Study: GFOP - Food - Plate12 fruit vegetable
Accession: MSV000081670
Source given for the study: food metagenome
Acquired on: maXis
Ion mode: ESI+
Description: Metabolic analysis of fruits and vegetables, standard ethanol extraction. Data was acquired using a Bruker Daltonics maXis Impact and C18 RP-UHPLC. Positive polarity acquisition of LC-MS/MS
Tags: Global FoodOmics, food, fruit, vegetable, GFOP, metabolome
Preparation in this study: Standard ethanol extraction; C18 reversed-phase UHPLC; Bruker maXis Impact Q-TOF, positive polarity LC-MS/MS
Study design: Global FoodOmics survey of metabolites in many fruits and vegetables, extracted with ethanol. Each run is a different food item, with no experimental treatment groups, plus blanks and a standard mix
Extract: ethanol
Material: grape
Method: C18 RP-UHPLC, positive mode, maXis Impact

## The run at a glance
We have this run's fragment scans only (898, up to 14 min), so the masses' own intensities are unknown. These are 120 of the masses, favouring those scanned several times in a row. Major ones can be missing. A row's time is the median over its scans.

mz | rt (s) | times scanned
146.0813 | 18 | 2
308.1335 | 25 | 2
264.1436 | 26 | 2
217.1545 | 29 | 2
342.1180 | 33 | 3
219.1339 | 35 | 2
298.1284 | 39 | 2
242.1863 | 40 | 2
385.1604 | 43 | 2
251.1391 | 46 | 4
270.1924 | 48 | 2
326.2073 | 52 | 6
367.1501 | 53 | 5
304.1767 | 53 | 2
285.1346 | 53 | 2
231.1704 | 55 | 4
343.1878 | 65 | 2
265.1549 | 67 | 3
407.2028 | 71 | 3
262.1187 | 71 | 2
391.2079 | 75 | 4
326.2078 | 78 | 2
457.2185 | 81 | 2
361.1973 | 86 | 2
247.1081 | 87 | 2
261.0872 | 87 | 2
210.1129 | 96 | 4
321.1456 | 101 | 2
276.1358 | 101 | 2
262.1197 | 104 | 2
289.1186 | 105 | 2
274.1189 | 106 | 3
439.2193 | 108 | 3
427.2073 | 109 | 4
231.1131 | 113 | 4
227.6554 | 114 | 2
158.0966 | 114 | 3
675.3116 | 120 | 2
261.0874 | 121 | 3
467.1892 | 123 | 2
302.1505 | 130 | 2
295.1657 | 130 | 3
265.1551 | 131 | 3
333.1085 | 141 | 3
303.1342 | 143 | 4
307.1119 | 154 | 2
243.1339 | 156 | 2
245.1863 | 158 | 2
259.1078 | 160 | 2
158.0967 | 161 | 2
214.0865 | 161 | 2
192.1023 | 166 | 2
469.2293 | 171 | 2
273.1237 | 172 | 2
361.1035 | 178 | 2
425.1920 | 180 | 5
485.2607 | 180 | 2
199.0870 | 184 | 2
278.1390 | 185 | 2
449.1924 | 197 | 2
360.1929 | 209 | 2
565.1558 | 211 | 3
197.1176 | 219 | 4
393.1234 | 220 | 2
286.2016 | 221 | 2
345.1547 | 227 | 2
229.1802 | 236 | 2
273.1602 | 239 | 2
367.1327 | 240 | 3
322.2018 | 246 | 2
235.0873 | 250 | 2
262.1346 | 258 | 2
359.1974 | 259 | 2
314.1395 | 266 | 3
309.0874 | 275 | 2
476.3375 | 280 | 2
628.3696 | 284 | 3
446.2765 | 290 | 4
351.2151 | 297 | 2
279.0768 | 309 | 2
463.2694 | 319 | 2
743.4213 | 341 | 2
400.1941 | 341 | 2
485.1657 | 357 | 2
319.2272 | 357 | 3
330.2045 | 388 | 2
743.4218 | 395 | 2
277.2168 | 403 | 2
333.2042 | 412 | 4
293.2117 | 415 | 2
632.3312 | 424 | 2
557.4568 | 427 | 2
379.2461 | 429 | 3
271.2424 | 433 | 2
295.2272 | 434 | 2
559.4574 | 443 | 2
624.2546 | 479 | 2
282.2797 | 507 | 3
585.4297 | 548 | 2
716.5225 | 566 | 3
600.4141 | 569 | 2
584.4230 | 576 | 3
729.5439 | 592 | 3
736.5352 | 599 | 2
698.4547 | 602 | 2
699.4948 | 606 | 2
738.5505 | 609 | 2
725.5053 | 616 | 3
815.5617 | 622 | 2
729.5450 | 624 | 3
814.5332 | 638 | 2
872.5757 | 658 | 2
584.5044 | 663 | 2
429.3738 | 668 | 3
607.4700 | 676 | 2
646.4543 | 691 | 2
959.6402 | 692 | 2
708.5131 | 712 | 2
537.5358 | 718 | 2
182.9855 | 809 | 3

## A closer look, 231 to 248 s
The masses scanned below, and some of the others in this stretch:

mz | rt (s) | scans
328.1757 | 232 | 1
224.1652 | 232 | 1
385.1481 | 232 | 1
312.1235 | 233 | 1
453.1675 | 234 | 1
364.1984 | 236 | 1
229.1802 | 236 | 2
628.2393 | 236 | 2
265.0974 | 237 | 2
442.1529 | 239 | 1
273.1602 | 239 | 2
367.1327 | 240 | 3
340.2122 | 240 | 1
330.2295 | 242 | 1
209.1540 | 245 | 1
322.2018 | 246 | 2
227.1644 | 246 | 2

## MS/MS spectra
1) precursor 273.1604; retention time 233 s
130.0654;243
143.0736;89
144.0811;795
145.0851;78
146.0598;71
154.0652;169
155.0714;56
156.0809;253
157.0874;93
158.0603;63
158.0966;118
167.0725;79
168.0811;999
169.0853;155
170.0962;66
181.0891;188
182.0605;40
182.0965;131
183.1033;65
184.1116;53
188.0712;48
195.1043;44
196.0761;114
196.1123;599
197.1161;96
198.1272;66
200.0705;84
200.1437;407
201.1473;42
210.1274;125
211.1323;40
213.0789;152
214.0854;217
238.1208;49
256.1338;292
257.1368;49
C16H21N2O2+; most likely C16H20N2O2 as [M+H]+. No structure assigned. Estimated probability 0.99.
Possible structures for C16H20N2O2 [M+H]+ (probability):
CC(C)CC1NC(C(=O)O)Cc2c1[nH]c1ccccc21, p=0.25
CCCCC1NC(C(=O)O)Cc2c1[nH]c1ccccc21, p=0.06
CC(C)=CCc1[nH]c2ccccc2c1CC(N)C(=O)O, p=0.04
none of these, p=0.65
Peaks:
256.1338 = C16H18NO2+
213.0789 = C13H11NO2+•
210.1274 = C15H16N+
200.1437 = C14H18N+
200.0705 = C12H10NO2+
198.1272 = C14H16N+
196.1123 = C14H14N+
196.0761 = C13H10NO+
188.0712 = C11H10NO2+
184.1116 = C13H14N+
182.0965 = C13H12N+
181.0891 = C13H11N+•
170.0962 = C12H12N+
168.0811 = C12H10N+
158.0966 = C11H12N+
158.0603 = C10H8NO+
156.0809 = C11H10N+
154.0652 = C11H8N+
146.0598 = C9H8NO+
144.0811 = C10H10N+
130.0654 = C9H8N+

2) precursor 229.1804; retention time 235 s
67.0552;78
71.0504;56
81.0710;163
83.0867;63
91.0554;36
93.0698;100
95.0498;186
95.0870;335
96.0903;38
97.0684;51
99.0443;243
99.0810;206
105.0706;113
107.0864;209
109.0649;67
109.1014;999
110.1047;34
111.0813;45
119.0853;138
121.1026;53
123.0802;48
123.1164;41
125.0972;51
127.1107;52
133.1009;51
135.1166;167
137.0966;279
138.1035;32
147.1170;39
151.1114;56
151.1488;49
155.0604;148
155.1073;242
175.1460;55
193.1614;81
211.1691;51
C13H25O3+; most likely C13H24O3 as [M+H]+. No structure assigned. Estimated probability 0.95.
Peaks:
211.1691 = C13H23O2+
155.1073 = C9H15O2+
151.1488 = C11H19+
151.1114 = C10H15O+
135.1166 = C10H15+
133.1009 = C10H13+
125.0972 = C8H13O+
123.1164 = C9H15+
123.0802 = C8H11O+
119.0853 = C9H11+
111.0813 = C7H11O+
109.1014 = C8H13+
109.0649 = C7H9O+
107.0864 = C8H11+
105.0706 = C8H9+
99.0810 = C6H11O+
99.0443 = C5H7O2+
95.0498 = C6H7O+
93.0698 = C7H9+
83.0867 = C6H11+
81.0710 = C6H9+
67.0552 = C5H7+

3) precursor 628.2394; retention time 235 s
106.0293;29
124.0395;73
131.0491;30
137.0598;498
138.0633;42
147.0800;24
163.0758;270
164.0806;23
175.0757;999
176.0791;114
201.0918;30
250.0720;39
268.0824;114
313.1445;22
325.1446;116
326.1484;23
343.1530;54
C32H38NO12+; most likely C32H37NO12 as [M+H]+. No structure assigned. Estimated probability 0.70.
Peaks:
325.1446 = C20H21O4+
268.0824 = C12H14NO6+
175.0757 = C11H11O2+
163.0758 = C10H11O2+
137.0598 = C8H9O2+
124.0395 = C6H6NO2+

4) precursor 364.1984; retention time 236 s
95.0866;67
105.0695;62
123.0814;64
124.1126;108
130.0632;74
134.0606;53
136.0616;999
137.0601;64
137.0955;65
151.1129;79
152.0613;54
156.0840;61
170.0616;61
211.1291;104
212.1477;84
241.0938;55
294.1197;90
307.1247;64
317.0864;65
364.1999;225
Best ion formula, uncertain: C17H26N5O4+. Estimated probability 0.55.
Peaks:
364.1999 = C17H26N5O4+ (precursor)
294.1197 = C12H16N5O4+
241.0938 = C9H13N4O4+
151.1129 = C10H15O+
137.0955 = C9H13O+
137.0601 = C8H9O2+
134.0606 = C8H8NO+
124.1126 = C8H14N+
123.0814 = C8H11O+
105.0695 = C8H9+
95.0866 = C7H11+

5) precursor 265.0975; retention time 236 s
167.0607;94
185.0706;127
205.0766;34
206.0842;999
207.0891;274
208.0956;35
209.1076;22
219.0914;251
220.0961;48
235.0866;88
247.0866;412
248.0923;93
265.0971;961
[M+H]+ of C16H12N2O2, probably Perlolyrine, OCc1ccc(-c2nccc3c2[nH]c2ccccc23)o1. Estimated probability 0.74.
Possible structures for C16H12N2O2 [M+H]+ (probability):
Perlolyrine, OCc1ccc(-c2nccc3c2[nH]c2ccccc23)o1, p=0.74
none of these, p=0.26
Peaks:
265.0971 = C16H13N2O2+ (precursor)
247.0866 = C16H11N2O+
235.0866 = C15H11N2O+
219.0914 = C15H11N2+
206.0842 = C14H10N2+•
185.0706 = C11H9N2O+
167.0607 = C11H7N2+ from *c1nccc2c1[nH]c1ccccc12

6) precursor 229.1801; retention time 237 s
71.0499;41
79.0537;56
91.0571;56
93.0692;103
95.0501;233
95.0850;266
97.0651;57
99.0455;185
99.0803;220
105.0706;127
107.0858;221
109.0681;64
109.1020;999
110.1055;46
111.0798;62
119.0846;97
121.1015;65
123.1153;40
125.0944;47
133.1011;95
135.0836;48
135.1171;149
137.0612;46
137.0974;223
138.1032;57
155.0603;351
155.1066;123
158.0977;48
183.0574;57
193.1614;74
C13H25O3+; most likely C13H24O3 as [M+H]+. No structure assigned. Estimated probability 0.95.
Peaks:
155.1066 = C9H15O2+
135.1171 = C10H15+
133.1011 = C10H13+
121.1015 = C9H13+
111.0798 = C7H11O+
109.1020 = C8H13+
107.0858 = C8H11+
105.0706 = C8H9+
99.0803 = C6H11O+
97.0651 = C6H9O+
95.0850 = C7H11+
95.0501 = C6H7O+
93.0692 = C7H9+
79.0537 = C6H7+
71.0499 = C4H7O+

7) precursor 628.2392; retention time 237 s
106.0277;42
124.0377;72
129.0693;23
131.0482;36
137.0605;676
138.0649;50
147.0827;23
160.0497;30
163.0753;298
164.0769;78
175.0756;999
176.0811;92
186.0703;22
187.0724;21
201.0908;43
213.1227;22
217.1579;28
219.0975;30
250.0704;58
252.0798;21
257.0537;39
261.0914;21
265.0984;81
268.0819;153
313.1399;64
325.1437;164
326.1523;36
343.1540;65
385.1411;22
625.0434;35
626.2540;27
Composition C32H38NO12+; not identified further. Estimated probability 0.92.
Peaks:
343.1540 = C20H23O5+
325.1437 = C20H21O4+
268.0819 = C12H14NO6+
201.0908 = C13H13O2+
175.0756 = C11H11O2+
163.0753 = C10H11O2+
137.0605 = C8H9O2+

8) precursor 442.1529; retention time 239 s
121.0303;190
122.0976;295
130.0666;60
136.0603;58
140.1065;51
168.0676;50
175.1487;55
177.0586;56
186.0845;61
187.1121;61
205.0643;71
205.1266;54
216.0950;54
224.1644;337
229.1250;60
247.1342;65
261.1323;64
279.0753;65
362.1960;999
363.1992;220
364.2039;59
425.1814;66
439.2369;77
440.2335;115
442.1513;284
C20H28NO8S+; most likely C20H27NO8S as [M+H]+. No structure assigned. Estimated probability 0.81.
Peaks:
442.1513 = C20H28NO8S+ (precursor)
362.1960 = C20H28NO5+
261.1323 = C16H21OS+
247.1342 = C15H19O3+
224.1644 = C13H22NO2+
205.1266 = C10H21O2S+
205.0643 = C15H9O+
187.1121 = C13H15O+
177.0586 = C7H13O3S+
175.1487 = C13H19+
140.1065 = C8H14NO+
136.0603 = C4H10NO4+
122.0976 = C8H12N+

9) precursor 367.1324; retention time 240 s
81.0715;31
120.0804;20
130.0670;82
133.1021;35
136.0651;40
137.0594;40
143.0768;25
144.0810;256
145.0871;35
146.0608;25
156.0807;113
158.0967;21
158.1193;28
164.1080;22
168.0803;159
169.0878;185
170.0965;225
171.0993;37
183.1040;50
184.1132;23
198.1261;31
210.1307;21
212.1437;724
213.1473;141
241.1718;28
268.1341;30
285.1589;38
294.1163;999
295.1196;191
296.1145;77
Best ion formula, uncertain: C17H23N2O5S+. Estimated probability 0.69.
Peaks:
294.1163 = C15H20NO3S+
212.1437 = C15H18N+
170.0965 = C12H12N+
168.0803 = C12H10N+
156.0807 = C11H10N+
144.0810 = C10H10N+

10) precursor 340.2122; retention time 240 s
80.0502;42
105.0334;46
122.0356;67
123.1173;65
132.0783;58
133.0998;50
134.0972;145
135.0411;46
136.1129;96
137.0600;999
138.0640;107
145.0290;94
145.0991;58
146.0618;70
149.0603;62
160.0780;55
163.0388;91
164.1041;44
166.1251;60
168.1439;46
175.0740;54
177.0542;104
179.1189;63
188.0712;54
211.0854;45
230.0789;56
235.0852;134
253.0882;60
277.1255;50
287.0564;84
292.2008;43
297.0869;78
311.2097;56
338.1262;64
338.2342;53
Best ion formula, uncertain: C18H30NO5+. Estimated probability 0.80.
Peaks:
177.0542 = C10H9O3+
163.0388 = C9H7O3+
149.0603 = C9H9O2+
145.0290 = C9H5O2+
137.0600 = C8H9O2+
136.1129 = C9H14N+
134.0972 = C9H12N+
123.1173 = C9H15+
105.0334 = C7H5O+
80.0502 = C5H6N+

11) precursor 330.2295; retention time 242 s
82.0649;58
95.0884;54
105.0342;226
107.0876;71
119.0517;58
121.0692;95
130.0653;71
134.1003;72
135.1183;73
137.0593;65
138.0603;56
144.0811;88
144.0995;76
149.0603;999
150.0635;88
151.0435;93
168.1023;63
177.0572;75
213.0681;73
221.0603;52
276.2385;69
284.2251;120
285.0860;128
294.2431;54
Precursor loses CH2O2 to 284.2251. Low-mass fragments fit 130.0653 C9H8N+, 82.0649 C5H8N+.

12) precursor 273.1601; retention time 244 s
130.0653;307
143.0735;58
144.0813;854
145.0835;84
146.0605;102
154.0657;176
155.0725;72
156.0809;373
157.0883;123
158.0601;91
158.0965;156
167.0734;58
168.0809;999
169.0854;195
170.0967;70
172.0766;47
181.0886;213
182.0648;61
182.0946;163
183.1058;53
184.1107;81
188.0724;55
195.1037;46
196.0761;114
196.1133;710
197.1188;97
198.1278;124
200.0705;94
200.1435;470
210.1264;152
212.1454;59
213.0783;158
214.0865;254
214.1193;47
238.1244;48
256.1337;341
C16H21N2O2+; most likely C16H20N2O2 as [M+H]+. No structure assigned. Estimated probability 0.99.
Possible structures for C16H20N2O2 [M+H]+ (probability):
CC(C)CC1NC(C(=O)O)Cc2c1[nH]c1ccccc21, p=0.25
CCCCC1NC(C(=O)O)Cc2c1[nH]c1ccccc21, p=0.06
CC(C)=CCc1[nH]c2ccccc2c1CC(N)C(=O)O, p=0.04
none of these, p=0.65
Peaks:
256.1337 = C16H18NO2+
214.0865 = C13H12NO2+
213.0783 = C13H11NO2+•
200.1435 = C14H18N+
200.0705 = C12H10NO2+
198.1278 = C14H16N+
196.1133 = C14H14N+
196.0761 = C13H10NO+
181.0886 = C13H11N+•
172.0766 = C11H10NO+
170.0967 = C12H12N+
168.0809 = C12H10N+
158.0965 = C11H12N+
158.0601 = C10H8NO+
157.0883 = C11H11N+•
156.0809 = C11H10N+
154.0657 = C11H8N+
146.0605 = C9H8NO+
144.0813 = C10H10N+
130.0653 = C9H8N+

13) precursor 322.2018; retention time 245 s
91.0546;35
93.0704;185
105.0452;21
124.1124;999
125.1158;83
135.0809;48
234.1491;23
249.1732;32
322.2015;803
C18H28NO4+; most likely C18H27NO4 as [M+H]+. No structure assigned. Estimated probability 0.98.
Peaks:
322.2015 = C18H28NO4+ (precursor)
135.0809 = C9H11O+
124.1124 = C8H14N+
93.0704 = C7H9+

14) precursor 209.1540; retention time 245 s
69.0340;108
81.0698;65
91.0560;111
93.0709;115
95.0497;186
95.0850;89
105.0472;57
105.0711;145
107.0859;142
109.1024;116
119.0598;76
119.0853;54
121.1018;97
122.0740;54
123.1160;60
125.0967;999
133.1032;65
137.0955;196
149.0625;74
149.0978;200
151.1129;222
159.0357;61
Composition C13H21O2+; not identified further. Estimated probability 1.00.
Peaks:
151.1129 = C10H15O+
137.0955 = C9H13O+
125.0967 = C8H13O+
121.1018 = C9H13+
119.0853 = C9H11+
109.1024 = C8H13+
107.0859 = C8H11+
105.0711 = C8H9+
95.0850 = C7H11+
95.0497 = C6H7O+
93.0709 = C7H9+
81.0698 = C6H9+
69.0340 = C4H5O+

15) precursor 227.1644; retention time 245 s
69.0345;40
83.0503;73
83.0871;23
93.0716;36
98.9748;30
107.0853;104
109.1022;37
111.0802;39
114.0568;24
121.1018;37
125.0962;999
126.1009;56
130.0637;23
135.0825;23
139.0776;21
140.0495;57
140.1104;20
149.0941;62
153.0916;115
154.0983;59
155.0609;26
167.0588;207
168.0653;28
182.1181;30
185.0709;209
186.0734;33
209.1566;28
Composition C13H23O3+; not identified further. Another ion of the same compound would help confirm this. Estimated probability 0.97.
Peaks:
153.0916 = C9H13O2+
125.0962 = C8H13O+
107.0853 = C8H11+
69.0345 = C4H5O+

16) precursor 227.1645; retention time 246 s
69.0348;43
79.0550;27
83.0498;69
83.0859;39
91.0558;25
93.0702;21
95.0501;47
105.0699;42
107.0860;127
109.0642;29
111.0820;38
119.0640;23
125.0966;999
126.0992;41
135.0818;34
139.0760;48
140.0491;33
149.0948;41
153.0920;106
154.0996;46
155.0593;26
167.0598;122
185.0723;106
C13H23O3+; most likely C13H22O3 as [M+H]+. No structure assigned. Estimated probability 0.97.
Peaks:
153.0920 = C9H13O2+
139.0760 = C8H11O2+
125.0966 = C8H13O+
107.0860 = C8H11+
105.0699 = C8H9+
95.0501 = C6H7O+
83.0498 = C5H7O+

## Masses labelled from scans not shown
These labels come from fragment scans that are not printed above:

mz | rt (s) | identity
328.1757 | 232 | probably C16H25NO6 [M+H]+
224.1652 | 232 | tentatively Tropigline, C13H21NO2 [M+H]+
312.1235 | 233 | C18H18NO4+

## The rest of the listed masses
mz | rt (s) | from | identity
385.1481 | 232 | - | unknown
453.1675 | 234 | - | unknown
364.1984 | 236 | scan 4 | tentatively C17H26N5O4+
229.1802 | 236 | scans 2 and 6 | probably C13H24O3 [M+H]+
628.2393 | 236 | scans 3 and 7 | probably C32H37NO12 [M+H]+
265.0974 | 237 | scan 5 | likely Perlolyrine, C16H12N2O2 [M+H]+
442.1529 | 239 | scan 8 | probably C20H27NO8S [M+H]+
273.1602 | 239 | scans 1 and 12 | probably C16H20N2O2 [M+H]+
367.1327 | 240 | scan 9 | tentatively C17H23N2O5S+
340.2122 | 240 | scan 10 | tentatively C18H30NO5+
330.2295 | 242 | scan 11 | unknown
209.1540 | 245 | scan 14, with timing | probably [M+H-H2O]+ of the molecule that gives 227.1644 (C13H22O3)
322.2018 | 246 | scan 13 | probably C18H27NO4 [M+H]+
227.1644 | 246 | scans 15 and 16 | probably C13H22O3 [M+H]+

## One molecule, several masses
- At 246 s, 2 masses probably come from one molecule, C13H22O3: 227.1644 [M+H]+ and 209.1540 [M+H-H2O]+.